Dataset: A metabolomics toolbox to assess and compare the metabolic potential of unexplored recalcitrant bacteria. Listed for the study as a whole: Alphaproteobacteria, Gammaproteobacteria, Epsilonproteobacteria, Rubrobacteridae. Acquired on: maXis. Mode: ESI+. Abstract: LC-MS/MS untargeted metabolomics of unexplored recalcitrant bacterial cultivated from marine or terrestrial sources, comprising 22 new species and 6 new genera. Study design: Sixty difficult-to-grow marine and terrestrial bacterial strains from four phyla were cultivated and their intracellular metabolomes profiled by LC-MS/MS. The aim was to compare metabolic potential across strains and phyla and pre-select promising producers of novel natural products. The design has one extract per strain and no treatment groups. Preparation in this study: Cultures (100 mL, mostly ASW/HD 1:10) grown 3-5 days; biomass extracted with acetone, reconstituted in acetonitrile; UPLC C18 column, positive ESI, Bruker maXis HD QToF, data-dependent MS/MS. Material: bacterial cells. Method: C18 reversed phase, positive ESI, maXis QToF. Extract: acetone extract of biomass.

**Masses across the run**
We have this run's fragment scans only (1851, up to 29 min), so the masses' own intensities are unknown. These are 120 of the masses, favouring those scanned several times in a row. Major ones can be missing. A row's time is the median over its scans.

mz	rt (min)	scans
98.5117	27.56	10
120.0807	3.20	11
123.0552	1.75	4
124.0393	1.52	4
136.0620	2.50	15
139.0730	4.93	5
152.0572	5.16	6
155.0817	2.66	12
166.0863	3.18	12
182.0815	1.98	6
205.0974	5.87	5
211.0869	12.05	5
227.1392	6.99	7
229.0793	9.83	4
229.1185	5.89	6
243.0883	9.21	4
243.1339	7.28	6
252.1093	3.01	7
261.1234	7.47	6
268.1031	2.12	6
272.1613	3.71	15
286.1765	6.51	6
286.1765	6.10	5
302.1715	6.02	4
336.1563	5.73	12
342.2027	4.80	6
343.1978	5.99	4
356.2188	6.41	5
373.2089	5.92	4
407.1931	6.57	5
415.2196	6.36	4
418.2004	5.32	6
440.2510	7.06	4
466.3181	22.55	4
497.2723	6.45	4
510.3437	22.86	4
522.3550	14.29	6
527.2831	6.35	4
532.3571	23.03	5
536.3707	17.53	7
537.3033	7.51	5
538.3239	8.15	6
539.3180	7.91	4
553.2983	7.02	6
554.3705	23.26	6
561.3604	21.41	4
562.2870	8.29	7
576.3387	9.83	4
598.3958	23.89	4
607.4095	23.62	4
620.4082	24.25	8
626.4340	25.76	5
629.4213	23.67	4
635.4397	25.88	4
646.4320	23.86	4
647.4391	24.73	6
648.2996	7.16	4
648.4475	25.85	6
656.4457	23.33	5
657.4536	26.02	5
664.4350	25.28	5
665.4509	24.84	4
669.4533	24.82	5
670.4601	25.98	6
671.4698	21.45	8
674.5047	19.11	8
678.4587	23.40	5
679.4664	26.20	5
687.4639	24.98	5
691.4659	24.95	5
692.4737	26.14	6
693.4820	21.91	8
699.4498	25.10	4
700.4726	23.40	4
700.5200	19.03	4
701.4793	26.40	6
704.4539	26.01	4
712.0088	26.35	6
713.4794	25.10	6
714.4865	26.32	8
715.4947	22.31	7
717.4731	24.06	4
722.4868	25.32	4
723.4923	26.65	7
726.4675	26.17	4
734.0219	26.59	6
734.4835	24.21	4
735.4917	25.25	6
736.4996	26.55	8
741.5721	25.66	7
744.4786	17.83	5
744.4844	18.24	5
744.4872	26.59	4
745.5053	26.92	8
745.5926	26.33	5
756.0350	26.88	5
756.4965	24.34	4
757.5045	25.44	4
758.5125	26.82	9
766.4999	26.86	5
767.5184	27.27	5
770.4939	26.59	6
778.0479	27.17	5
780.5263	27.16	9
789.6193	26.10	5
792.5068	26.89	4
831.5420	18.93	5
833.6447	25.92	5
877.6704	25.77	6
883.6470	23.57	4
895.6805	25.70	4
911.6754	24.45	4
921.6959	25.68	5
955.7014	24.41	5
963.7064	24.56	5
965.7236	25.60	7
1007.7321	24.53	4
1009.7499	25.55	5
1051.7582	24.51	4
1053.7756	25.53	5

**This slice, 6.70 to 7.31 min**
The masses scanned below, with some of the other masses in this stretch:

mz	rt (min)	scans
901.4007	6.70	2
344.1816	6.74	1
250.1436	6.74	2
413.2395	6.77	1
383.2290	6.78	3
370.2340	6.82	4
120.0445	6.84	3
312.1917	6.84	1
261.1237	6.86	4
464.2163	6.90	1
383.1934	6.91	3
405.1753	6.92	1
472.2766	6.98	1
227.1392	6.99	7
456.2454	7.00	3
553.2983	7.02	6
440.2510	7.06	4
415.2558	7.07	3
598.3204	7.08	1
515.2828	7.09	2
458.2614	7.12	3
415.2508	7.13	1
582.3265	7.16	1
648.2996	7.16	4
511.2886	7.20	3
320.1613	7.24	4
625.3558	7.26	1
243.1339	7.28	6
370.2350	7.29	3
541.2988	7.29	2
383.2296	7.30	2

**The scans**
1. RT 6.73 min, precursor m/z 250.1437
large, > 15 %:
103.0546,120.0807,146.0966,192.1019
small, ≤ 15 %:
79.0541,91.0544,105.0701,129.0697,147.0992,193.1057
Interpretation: The ion is C14H20NO3+.
Peak assignments: 192.1019 C11H14NO2+ loss of C3H6O; 146.0966 C10H12N+; 129.0697 C10H9+; 120.0807 C8H10N+; 105.0701 C8H9+; 103.0546 C8H7+; 91.0544 C7H7+; 79.0541 C6H7+

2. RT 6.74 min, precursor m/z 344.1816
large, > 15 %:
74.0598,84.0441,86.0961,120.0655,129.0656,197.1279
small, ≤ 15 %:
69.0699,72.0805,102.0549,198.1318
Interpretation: The ion is C15H26N3O6+.
Peak assignments: 197.1279 C10H17N2O2+; 129.0656 C5H9N2O2+; 120.0655 C4H10NO3+; 102.0549 C4H8NO2+; 86.0961 C5H12N+; 84.0441 C4H6NO+; 74.0598 C3H8NO+; 72.0805 C4H10N+; 69.0699 C5H9+

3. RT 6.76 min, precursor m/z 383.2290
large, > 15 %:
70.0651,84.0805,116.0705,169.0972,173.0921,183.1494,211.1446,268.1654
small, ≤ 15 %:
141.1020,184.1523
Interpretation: Likely formula C18H30N4O5 ([M+H]+, ion C18H31N4O5+).
Structure candidates for C18H30N4O5 [M+H]+, most likely first: 7% CCC(C)C(NC(=O)C1CCCN1)C(=O)NCC(=O)N1CCCC1C(=O)O (in silico); 6% CC(C)CC(NC(=O)C1CCCN1)C(=O)NCC(=O)N1CCCC1C(=O)O (in silico); 87% something else
Peak assignments: 268.1654 C13H22N3O3+; 211.1446 C11H19N2O2+; 183.1494 C10H19N2O+; 173.0921 C7H13N2O3+; 169.0972 C8H13N2O2+; 141.1020 C7H13N2O+; 116.0705 C5H10NO2+; 84.0805 C5H10N+; 70.0651 C4H8N+

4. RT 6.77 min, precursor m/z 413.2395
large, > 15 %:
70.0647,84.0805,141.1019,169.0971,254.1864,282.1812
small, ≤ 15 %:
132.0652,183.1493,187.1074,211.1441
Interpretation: Likely formula C19H32N4O6 ([M+H]+, ion C19H33N4O6+).
Peak assignments: 282.1812 C14H24N3O3+; 254.1864 C13H24N3O2+; 211.1441 C11H19N2O2+; 187.1074 C8H15N2O3+; 183.1493 C10H19N2O+; 169.0971 C8H13N2O2+; 141.1019 C7H13N2O+; 132.0652 C5H10NO3+; 84.0805 C5H10N+; 70.0647 C4H8N+

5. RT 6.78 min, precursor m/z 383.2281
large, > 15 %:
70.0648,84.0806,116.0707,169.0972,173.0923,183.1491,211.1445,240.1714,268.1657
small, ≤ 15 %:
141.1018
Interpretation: Likely formula C18H30N4O5 ([M+H]+, ion C18H31N4O5+). Class: Polypeptides.
Structure candidates for C18H30N4O5 [M+H]+, most likely first: 7% CCC(C)C(NC(=O)C1CCCN1)C(=O)NCC(=O)N1CCCC1C(=O)O (in silico); 6% CC(C)CC(NC(=O)C1CCCN1)C(=O)NCC(=O)N1CCCC1C(=O)O (in silico); 87% something else
Peak assignments: 268.1657 C13H22N3O3+; 240.1714 C12H22N3O2+; 211.1445 C11H19N2O2+; 183.1491 C10H19N2O+; 173.0923 C7H13N2O3+; 169.0972 C8H13N2O2+; 141.1018 C7H13N2O+; 116.0707 C5H10NO2+; 84.0806 C5H10N+; 70.0648 C4H8N+

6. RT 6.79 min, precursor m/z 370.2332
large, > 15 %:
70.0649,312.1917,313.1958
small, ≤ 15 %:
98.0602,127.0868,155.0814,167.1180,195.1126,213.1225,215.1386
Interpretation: Likely formula C18H31N3O5 ([M+H]+, ion C18H32N3O5+).
Structure candidates for C18H31N3O5 [M+H]+, most likely first: 18% CC(=O)CC(C)(C)NCC(=O)N1CCCC1C(=O)NC(C(=O)O)C(C)C (in silico); 82% something else
Peak assignments: 312.1917 C15H26N3O4+ loss of C3H6O; 215.1386 C10H19N2O3+; 213.1225 C10H17N2O3+; 195.1126 C10H15N2O2+; 167.1180 C9H15N2O+; 155.0814 C7H11N2O2+; 127.0868 C6H11N2O+; 98.0602 C5H8NO+; 70.0649 C4H8N+

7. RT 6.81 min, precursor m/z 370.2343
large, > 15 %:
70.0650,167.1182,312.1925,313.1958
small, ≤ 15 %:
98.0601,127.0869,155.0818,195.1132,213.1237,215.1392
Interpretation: Likely formula C18H31N3O5 ([M+H]+, ion C18H32N3O5+). Class: Carboxylic acids and derivatives.
Structure candidates for C18H31N3O5 [M+H]+, most likely first: 18% CC(=O)CC(C)(C)NCC(=O)N1CCCC1C(=O)NC(C(=O)O)C(C)C (in silico); 82% something else
Peak assignments: 312.1925 C15H26N3O4+ loss of C3H6O; 215.1392 C10H19N2O3+; 213.1237 C10H17N2O3+; 195.1132 C10H15N2O2+; 167.1182 C9H15N2O+; 155.0818 C7H11N2O2+; 98.0601 C5H8NO+; 70.0650 C4H8N+

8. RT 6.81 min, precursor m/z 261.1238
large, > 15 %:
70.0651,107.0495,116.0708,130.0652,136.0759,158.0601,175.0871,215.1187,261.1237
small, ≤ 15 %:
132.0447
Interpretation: The ion is C14H17N2O3+.
Peak assignments: 261.1237 precursor; 215.1187 C13H15N2O+ loss of CH2O2; 175.0871 C10H11N2O+ loss of C4H6O2; 158.0601 C10H8NO+; 136.0759 C8H10NO+; 132.0447 C8H6NO+; 130.0652 C9H8N+; 116.0708 C5H10NO2+; 107.0495 C7H7O+; 70.0651 C4H8N+

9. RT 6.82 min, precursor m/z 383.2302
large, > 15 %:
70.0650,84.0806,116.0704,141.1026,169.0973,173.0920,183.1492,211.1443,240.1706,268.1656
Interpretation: Likely formula C18H30N4O5 ([M+H]+, ion C18H31N4O5+). This scan alone may not settle the call.
Structure candidates for C18H30N4O5 [M+H]+, most likely first: 6% CCC(C)C(NC(=O)C1CCCN1)C(=O)NCC(=O)N1CCCC1C(=O)O (in silico); 5% CC(C)CC(NC(=O)C1CCCN1)C(=O)NCC(=O)N1CCCC1C(=O)O (in silico); 89% something else
Peak assignments: 268.1656 C13H22N3O3+; 240.1706 C12H22N3O2+; 211.1443 C11H19N2O2+; 183.1492 C10H19N2O+; 173.0920 C7H13N2O3+; 169.0973 C8H13N2O2+; 141.1026 C7H13N2O+; 116.0704 C5H10NO2+; 84.0806 C5H10N+; 70.0650 C4H8N+

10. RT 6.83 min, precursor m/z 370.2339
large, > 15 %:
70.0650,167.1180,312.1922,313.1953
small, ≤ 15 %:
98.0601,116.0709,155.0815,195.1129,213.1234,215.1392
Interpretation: Likely formula C18H31N3O5 ([M+H]+, ion C18H32N3O5+). Class: Carboxylic acids and derivatives.
Structure candidates for C18H31N3O5 [M+H]+, most likely first: 18% CC(=O)CC(C)(C)NCC(=O)N1CCCC1C(=O)NC(C(=O)O)C(C)C (in silico); 82% something else
Peak assignments: 312.1922 C15H26N3O4+ loss of C3H6O; 215.1392 C10H19N2O3+; 213.1234 C10H17N2O3+; 195.1129 C10H15N2O2+; 167.1180 C9H15N2O+; 70.0650 C4H8N+

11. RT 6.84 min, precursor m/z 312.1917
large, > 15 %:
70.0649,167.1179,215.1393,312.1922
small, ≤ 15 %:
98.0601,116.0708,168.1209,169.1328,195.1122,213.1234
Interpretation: Likely formula C15H25N3O4 ([M+H]+, ion C15H26N3O4+). Class: Polypeptides.
Structure candidates for C15H25N3O4 [M+H]+, most likely first: 39% Pro-Pro-Val, CC(C)C(NC(=O)C1CCCN1C(=O)C1CCCN1)C(=O)O; 11% Val-pro-pro, CC(C)C(N)C(=O)N1CCCC1C(=O)N1CCCC1C(=O)O; 7% Pro-Val-Pro, CC(C)C(NC(=O)C1CCCN1)C(=O)N1CCCC1C(=O)O; 43% something else
Peak assignments: 312.1922 precursor; 215.1393 C10H19N2O3+ loss of C5H7NO; 213.1234 C10H17N2O3+ loss of C5H9NO; 195.1122 C10H15N2O2+; 169.1328 C9H17N2O+; 167.1179 C9H15N2O+; 116.0708 C5H10NO2+; 98.0601 C5H8NO+; 70.0649 C4H8N+

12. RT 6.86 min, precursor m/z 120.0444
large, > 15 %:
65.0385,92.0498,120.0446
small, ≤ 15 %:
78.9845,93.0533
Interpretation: 2-Aminobenzoic acid, Nc1ccccc1C(=O)O; C7H7NO2, [M+H-H2O]+. No standard was run.
Structure candidates for C7H7NO2 [M+H-H2O]+, most likely first: 95% 2-Aminobenzoic acid, Nc1ccccc1C(=O)O; 5% something else
Peak assignments: 120.0446 precursor; 92.0498 C6H6N+ loss of CO; 65.0385 C5H5+ loss of C2HNO

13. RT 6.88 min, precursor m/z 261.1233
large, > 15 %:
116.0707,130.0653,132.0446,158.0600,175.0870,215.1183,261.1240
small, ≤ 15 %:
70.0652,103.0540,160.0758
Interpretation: Likely formula C14H16N2O3 ([M+H]+, ion C14H17N2O3+).
Structure candidates for C14H16N2O3 [M+H]+, most likely first: 14% CC1(C)NC(C(=O)O)CC12C(=O)Nc1ccccc12 (in silico); 86% something else
Peak assignments: 261.1240 precursor; 215.1183 C13H15N2O+ loss of CH2O2; 175.0870 C10H11N2O+ loss of C4H6O2; 160.0758 C10H10NO+; 158.0600 C10H8NO+; 132.0446 C8H6NO+; 130.0653 C9H8N+; 116.0707 C5H10NO2+; 103.0540 C8H7+; 70.0652 C4H8N+

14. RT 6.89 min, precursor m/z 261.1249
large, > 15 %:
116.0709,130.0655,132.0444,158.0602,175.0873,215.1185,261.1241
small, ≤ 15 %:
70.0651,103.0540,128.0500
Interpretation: Likely formula C14H16N2O3 ([M+H]+, ion C14H17N2O3+). Class: Carboxylic acids and derivatives.
Structure candidates for C14H16N2O3 [M+H]+, most likely first: 13% CC1(C)NC(C(=O)O)CC12C(O)=Nc1ccccc12 (in silico); 5% CCC1NC(C(=O)O)CC12C(=O)Nc1ccccc12 (in silico); 82% something else
Peak assignments: 261.1241 precursor; 215.1185 C13H15N2O+ loss of CH2O2; 175.0873 C10H11N2O+ loss of C4H6O2; 158.0602 C10H8NO+; 132.0444 C8H6NO+; 130.0655 C9H8N+; 128.0500 C9H6N+; 116.0709 C5H10NO2+; 103.0540 C8H7+; 70.0651 C4H8N+

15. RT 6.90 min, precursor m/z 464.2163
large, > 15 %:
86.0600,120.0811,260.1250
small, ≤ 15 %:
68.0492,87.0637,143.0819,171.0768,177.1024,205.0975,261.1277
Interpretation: Likely formula C21H29N5O7 ([M+H]+, ion C21H30N5O7+).
Structure candidates for C21H29N5O7 [M+H]+, most likely first: 22% CC(NC(=O)CNC(=O)C1CC(O)CN1C(=O)C(Cc1ccccc1)NC(=O)CN)C(=O)O (in silico); 78% something else
Peak assignments: 260.1250 C10H18N3O5+; 177.1024 C10H13N2O+; 171.0768 C7H11N2O3+; 143.0819 C6H11N2O2+; 120.0811 C8H10N+; 86.0600 C4H8NO+; 68.0492 C4H6N+

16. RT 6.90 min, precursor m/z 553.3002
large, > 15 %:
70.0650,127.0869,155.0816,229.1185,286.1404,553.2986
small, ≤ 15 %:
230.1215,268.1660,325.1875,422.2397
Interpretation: Likely formula C25H40N6O8 ([M+H]+, ion C25H41N6O8+). Class: Polypeptides.
Peak assignments: 553.2986 precursor; 422.2397 C20H32N5O5+; 286.1404 C12H20N3O5+; 268.1660 C13H22N3O3+; 155.0816 C7H11N2O2+; 127.0869 C6H11N2O+; 70.0650 C4H8N+

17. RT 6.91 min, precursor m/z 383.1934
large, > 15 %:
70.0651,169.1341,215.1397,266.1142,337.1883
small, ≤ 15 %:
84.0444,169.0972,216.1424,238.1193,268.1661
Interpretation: Likely formula C17H26N4O6 ([M+H]+, ion C17H27N4O6+). Class: Polypeptides.
Structure candidates for C17H26N4O6 [M+H]+, most likely first: 20% CC(C)C(NC(=O)C1CCCN1C(=O)CNC(=O)C1CCC(=O)N1)C(=O)O (in silico); 80% something else
Peak assignments: 337.1883 C16H25N4O4+ loss of CH2O2; 268.1661 C13H22N3O3+; 266.1142 C12H16N3O4+; 238.1193 C11H16N3O3+; 215.1397 C10H19N2O3+; 169.1341 C9H17N2O+; 169.0972 C8H13N2O2+; 84.0444 C4H6NO+; 70.0651 C4H8N+

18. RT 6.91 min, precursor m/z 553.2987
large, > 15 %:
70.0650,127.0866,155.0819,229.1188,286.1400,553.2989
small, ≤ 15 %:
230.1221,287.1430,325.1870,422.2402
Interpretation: Likely formula C25H40N6O8 ([M+H]+, ion C25H41N6O8+).
Peak assignments: 553.2989 precursor; 422.2402 C20H32N5O5+; 286.1400 C12H20N3O5+; 155.0819 C7H11N2O2+; 127.0866 C6H11N2O+; 70.0650 C4H8N+

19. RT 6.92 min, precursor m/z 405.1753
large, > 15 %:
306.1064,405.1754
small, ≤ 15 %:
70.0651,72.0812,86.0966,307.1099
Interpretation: Appears at about the same time as scan 17, and the two masses fit one molecule, C17H26N4O6, as [M+H]+ there and [M+Na]+ here. That would make the ion C17H26N4NaO6+.
Peak assignments: 405.1754 precursor; 306.1064 C12H17N3NaO5+ loss of C5H9NO; 86.0966 C5H12N+; 72.0812 C4H10N+; 70.0651 C4H8N+

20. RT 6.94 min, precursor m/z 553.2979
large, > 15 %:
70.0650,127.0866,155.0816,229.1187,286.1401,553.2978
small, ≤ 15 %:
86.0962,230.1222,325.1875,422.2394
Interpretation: Likely formula C25H40N6O8 ([M+H]+, ion C25H41N6O8+). Class: Polypeptides.
Peak assignments: 553.2978 precursor; 422.2394 C20H32N5O5+; 286.1401 C12H20N3O5+; 155.0816 C7H11N2O2+; 127.0866 C6H11N2O+; 86.0962 C5H12N+; 70.0650 C4H8N+

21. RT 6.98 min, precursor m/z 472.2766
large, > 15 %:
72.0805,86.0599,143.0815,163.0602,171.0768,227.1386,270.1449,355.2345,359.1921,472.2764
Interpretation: Likely formula C21H37N5O7 ([M+H]+, ion C21H38N5O7+).
Peak assignments: 472.2764 precursor; 359.1921 C15H27N4O6+; 355.2345 C17H31N4O4+; 270.1449 C12H20N3O4+; 227.1386 C11H19N2O3+; 171.0768 C7H11N2O3+; 163.0602 C6H11O5+; 143.0815 C6H11N2O2+; 86.0599 C4H8NO+; 72.0805 C4H10N+

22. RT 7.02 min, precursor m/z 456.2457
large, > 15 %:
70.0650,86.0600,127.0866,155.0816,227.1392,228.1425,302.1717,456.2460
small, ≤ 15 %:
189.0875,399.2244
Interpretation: Likely formula C20H33N5O7 ([M+H]+, ion C20H34N5O7+).
Structure candidates for C20H33N5O7 [M+H]+, most likely first: 9% CC(C)CC(NC(=O)CNC(=O)C1CC(O)CN1C(=O)C1CCCN1C(=O)CN)C(=O)O (in silico); 4% CCC(C)C(NC(=O)CNC(=O)C1CC(O)CN1C(=O)C1CCCN1C(=O)CN)C(=O)O (in silico); 87% something else
Peak assignments: 456.2460 precursor; 399.2244 C18H31N4O6+ loss of C2H3NO; 302.1717 C13H24N3O5+; 227.1392 C11H19N2O3+; 189.0875 C7H13N2O4+; 155.0816 C7H11N2O2+; 127.0866 C6H11N2O+; 86.0600 C4H8NO+; 70.0650 C4H8N+

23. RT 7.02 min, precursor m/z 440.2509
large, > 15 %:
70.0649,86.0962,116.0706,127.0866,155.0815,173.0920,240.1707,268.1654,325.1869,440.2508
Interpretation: [M+H]+ of C20H33N5O6; a weak lead is CC(C)CC(NC(=O)C1CCCN1C(=O)CN)C(=O)NCC(=O)N1CCCC1C(=O)O or something close to it.
Peak assignments: 440.2508 precursor; 325.1869 C15H25N4O4+; 268.1654 C13H22N3O3+; 240.1707 C12H22N3O2+; 173.0920 C7H13N2O3+; 155.0815 C7H11N2O2+; 127.0866 C6H11N2O+; 116.0706 C5H10NO2+; 86.0962 C5H12N+; 70.0649 C4H8N+

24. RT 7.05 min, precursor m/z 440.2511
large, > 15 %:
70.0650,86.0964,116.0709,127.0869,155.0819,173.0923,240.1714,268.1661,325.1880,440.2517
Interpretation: [M+H]+ of C20H33N5O6; a weak lead is CC(C)CC(NC(=O)C1CCCN1C(=O)CN)C(=O)NCC(=O)N1CCCC1C(=O)O or something close to it.
Peak assignments: 440.2517 precursor; 325.1880 C15H25N4O4+; 268.1661 C13H22N3O3+; 240.1714 C12H22N3O2+; 173.0923 C7H13N2O3+; 155.0819 C7H11N2O2+; 127.0869 C6H11N2O+; 116.0709 C5H10NO2+; 86.0964 C5H12N+; 70.0650 C4H8N+

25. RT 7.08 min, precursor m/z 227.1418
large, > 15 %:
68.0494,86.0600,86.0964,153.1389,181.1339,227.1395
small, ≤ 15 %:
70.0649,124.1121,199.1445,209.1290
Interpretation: Unknown.

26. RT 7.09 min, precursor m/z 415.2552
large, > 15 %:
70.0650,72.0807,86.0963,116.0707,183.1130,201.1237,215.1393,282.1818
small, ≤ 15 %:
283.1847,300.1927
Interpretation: Likely formula C19H34N4O6 ([M+H]+, ion C19H35N4O6+). Class: Polypeptides.
Structure candidates for C19H34N4O6 [M+H]+, most likely first: 16% CCC(C)C(N)C(=O)NC(CO)C(=O)NC(C(=O)N1CCCC1C(=O)O)C(C)C (in silico); 84% something else
Peak assignments: 300.1927 C14H26N3O4+; 282.1818 C14H24N3O3+; 215.1393 C10H19N2O3+; 201.1237 C9H17N2O3+; 183.1130 C9H15N2O2+; 116.0707 C5H10NO2+; 86.0963 C5H12N+; 72.0807 C4H10N+; 70.0650 C4H8N+

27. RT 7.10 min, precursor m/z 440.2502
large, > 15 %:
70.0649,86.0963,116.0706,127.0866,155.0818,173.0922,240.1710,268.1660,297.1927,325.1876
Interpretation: [M+H]+ of C20H33N5O6; a weak lead is CC(C)CC(NC(=O)C1CCCN1C(=O)CN)C(=O)NCC(=O)N1CCCC1C(=O)O or something close to it.
Peak assignments: 325.1876 C15H25N4O4+; 297.1927 C14H25N4O3+; 268.1660 C13H22N3O3+; 240.1710 C12H22N3O2+; 173.0922 C7H13N2O3+; 155.0818 C7H11N2O2+; 127.0866 C6H11N2O+; 116.0706 C5H10NO2+; 86.0963 C5H12N+; 70.0649 C4H8N+

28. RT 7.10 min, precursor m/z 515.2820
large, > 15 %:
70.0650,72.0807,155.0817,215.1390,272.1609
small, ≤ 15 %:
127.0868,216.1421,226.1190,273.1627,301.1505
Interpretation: Low-mass fragments fit 72.0807 C4H10N+, 70.0650 C4H8N+.

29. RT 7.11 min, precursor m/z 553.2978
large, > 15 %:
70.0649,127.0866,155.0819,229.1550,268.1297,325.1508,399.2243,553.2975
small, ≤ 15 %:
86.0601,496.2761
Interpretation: Low-mass fragments fit 86.0601 C4H8NO+, 70.0649 C4H8N+.

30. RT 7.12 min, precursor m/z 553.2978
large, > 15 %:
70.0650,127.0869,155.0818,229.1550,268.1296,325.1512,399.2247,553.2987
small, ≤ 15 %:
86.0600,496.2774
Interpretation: Low-mass fragments fit 86.0600 C4H8NO+, 70.0650 C4H8N+.

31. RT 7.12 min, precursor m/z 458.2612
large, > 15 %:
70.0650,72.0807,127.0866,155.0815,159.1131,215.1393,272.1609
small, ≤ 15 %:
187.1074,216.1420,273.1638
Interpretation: Likely formula C20H35N5O7 ([M+H]+, ion C20H36N5O7+).
Structure candidates for C20H35N5O7 [M+H]+, most likely first: 17% CC(C)C(NC(=O)C1CCCN1C(=O)CNC(=O)C(NC(=O)C(N)CO)C(C)C)C(=O)O (in silico); 83% something else
Peak assignments: 272.1609 C12H22N3O4+; 215.1393 C10H19N2O3+; 187.1074 C8H15N2O3+; 159.1131 C7H15N2O2+; 155.0815 C7H11N2O2+; 127.0866 C6H11N2O+; 72.0807 C4H10N+; 70.0650 C4H8N+

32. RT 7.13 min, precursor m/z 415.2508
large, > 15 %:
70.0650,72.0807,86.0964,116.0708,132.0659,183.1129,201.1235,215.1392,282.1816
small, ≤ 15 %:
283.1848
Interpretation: Low-mass fragments fit 132.0659 C5H10NO3+, 116.0708 C5H10NO2+, 86.0964 C5H12N+, 72.0807 C4H10N+, 70.0650 C4H8N+.

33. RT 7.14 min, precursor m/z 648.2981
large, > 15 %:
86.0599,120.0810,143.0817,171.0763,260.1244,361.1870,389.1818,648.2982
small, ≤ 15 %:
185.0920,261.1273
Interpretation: Likely formula C29H41N7O10 ([M+H]+, ion C29H42N7O10+).
Peak assignments: 648.2982 precursor; 185.0920 C8H13N2O3+; 171.0763 C7H11N2O3+; 143.0817 C6H11N2O2+; 120.0810 C8H10N+; 86.0599 C4H8NO+

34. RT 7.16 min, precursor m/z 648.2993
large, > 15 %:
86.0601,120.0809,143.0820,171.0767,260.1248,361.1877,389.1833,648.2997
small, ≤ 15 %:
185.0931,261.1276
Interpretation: Likely formula C29H41N7O10 ([M+H]+, ion C29H42N7O10+).
Peak assignments: 648.2997 precursor; 185.0931 C8H13N2O3+; 171.0767 C7H11N2O3+; 143.0820 C6H11N2O2+; 120.0809 C8H10N+; 86.0601 C4H8NO+

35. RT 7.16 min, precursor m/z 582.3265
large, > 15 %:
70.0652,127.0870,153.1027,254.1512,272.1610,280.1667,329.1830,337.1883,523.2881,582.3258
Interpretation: Low-mass fragments fit 153.1027 C8H13N2O+, 70.0652 C4H8N+.

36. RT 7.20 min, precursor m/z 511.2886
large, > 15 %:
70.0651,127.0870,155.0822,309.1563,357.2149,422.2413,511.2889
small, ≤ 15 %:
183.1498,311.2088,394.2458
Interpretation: Likely formula C23H38N6O7 ([M+H]+, ion C23H39N6O7+).
Peak assignments: 511.2889 precursor; 422.2413 C20H32N5O5+ loss of C3H7NO2; 394.2458 C19H32N5O4+; 357.2149 C16H29N4O5+; 309.1563 C14H21N4O4+; 183.1498 C10H19N2O+; 155.0822 C7H11N2O2+; 127.0870 C6H11N2O+; 70.0651 C4H8N+

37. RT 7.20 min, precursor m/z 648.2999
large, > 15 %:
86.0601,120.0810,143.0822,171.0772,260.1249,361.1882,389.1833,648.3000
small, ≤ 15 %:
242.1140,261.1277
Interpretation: Likely formula C29H41N7O10 ([M+H]+, ion C29H42N7O10+).
Peak assignments: 648.3000 precursor; 171.0772 C7H11N2O3+; 143.0822 C6H11N2O2+; 120.0810 C8H10N+; 86.0601 C4H8NO+

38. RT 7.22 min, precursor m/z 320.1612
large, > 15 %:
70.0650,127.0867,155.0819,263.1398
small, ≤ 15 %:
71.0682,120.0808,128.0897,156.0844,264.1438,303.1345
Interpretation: The ion is C16H22N3O4+.
Peak assignments: 263.1398 C14H19N2O3+ loss of C2H3NO; 155.0819 C7H11N2O2+; 127.0867 C6H11N2O+; 120.0808 C8H10N+; 70.0650 C4H8N+

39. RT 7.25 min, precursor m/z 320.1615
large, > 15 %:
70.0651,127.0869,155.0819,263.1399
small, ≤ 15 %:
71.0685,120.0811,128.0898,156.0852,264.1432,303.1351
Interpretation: [M+H]+ of C16H21N3O4; a weak lead is Gly-Phe-Pro, NCC(=O)NC(Cc1ccccc1)C(=O)N1CCCC1C(=O)O or something close to it.
Structure candidates for C16H21N3O4 [M+H]+, most likely first: 34% Gly-Phe-Pro, NCC(=O)NC(Cc1ccccc1)C(=O)N1CCCC1C(=O)O; 15% Gly-Pro-Phe, NCC(=O)N1CCCC1C(=O)NC(Cc1ccccc1)C(=O)O; 51% something else
Peak assignments: 263.1399 C14H19N2O3+ loss of C2H3NO; 155.0819 C7H11N2O2+; 127.0869 C6H11N2O+; 120.0811 C8H10N+; 70.0651 C4H8N+

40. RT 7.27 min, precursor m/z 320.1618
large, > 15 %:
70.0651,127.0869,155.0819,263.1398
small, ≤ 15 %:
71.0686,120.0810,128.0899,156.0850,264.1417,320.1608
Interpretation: Likely Gly-Pro-Phe, NCC(=O)N1CCCC1C(=O)NC(Cc1ccccc1)C(=O)O or a close isomer (C16H21N3O4, [M+H]+).
Peak assignments: 320.1608 precursor; 263.1398 C14H19N2O3+ loss of C2H3NO; 155.0819 C7H11N2O2+; 127.0869 C6H11N2O+; 120.0810 C8H10N+; 70.0651 C4H8N+

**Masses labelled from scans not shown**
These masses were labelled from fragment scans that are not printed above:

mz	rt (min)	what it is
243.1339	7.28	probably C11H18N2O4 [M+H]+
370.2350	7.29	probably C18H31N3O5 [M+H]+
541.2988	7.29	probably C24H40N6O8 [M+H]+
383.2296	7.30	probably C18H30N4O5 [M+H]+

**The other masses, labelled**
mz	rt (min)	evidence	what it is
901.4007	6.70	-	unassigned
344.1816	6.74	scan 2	C15H26N3O6+
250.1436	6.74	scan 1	C14H20NO3+
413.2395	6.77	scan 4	probably C19H32N4O6 [M+H]+
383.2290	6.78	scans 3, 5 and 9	probably C18H30N4O5 [M+H]+
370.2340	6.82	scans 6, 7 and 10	probably C18H31N3O5 [M+H]+
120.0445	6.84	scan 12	2-Aminobenzoic acid, C7H7NO2 [M+H-H2O]+
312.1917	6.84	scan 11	probably C15H25N3O4 [M+H]+
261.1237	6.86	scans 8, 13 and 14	probably C14H16N2O3 [M+H]+
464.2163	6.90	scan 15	probably C21H29N5O7 [M+H]+
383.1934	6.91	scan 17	probably C17H26N4O6 [M+H]+
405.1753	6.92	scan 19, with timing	probably [M+Na]+ of the molecule that gives 383.1934 (C17H26N4O6)
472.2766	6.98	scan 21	probably C21H37N5O7 [M+H]+
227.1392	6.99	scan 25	unassigned
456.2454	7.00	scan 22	probably C20H33N5O7 [M+H]+
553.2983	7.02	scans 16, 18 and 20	probably C25H40N6O8 [M+H]+
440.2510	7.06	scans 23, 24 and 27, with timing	tentatively CC(C)CC(NC(=O)C1CCCN1C(=O)CN)C(=O)NCC(=O)N1CCCC1C(=O)O or an isomer, C20H33N5O6 [M+H]+, though it may just be [M+H-H2O]+ of the molecule that gives 458.2614 (C20H35N5O7)
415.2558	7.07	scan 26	probably C19H34N4O6 [M+H]+
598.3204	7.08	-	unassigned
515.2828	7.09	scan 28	unassigned
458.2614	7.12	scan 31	probably C20H35N5O7 [M+H]+
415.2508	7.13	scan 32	unassigned
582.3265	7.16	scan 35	unassigned
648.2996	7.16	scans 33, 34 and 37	probably C29H41N7O10 [M+H]+
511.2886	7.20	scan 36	probably C23H38N6O7 [M+H]+
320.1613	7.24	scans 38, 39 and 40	likely Gly-Pro-Phe or an isomer, C16H21N3O4 [M+H]+
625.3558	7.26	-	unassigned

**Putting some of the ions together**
- At 6.91 min, 2 masses probably come from one molecule, C17H26N4O6: 383.1934 [M+H]+ and 405.1753 [M+Na]+.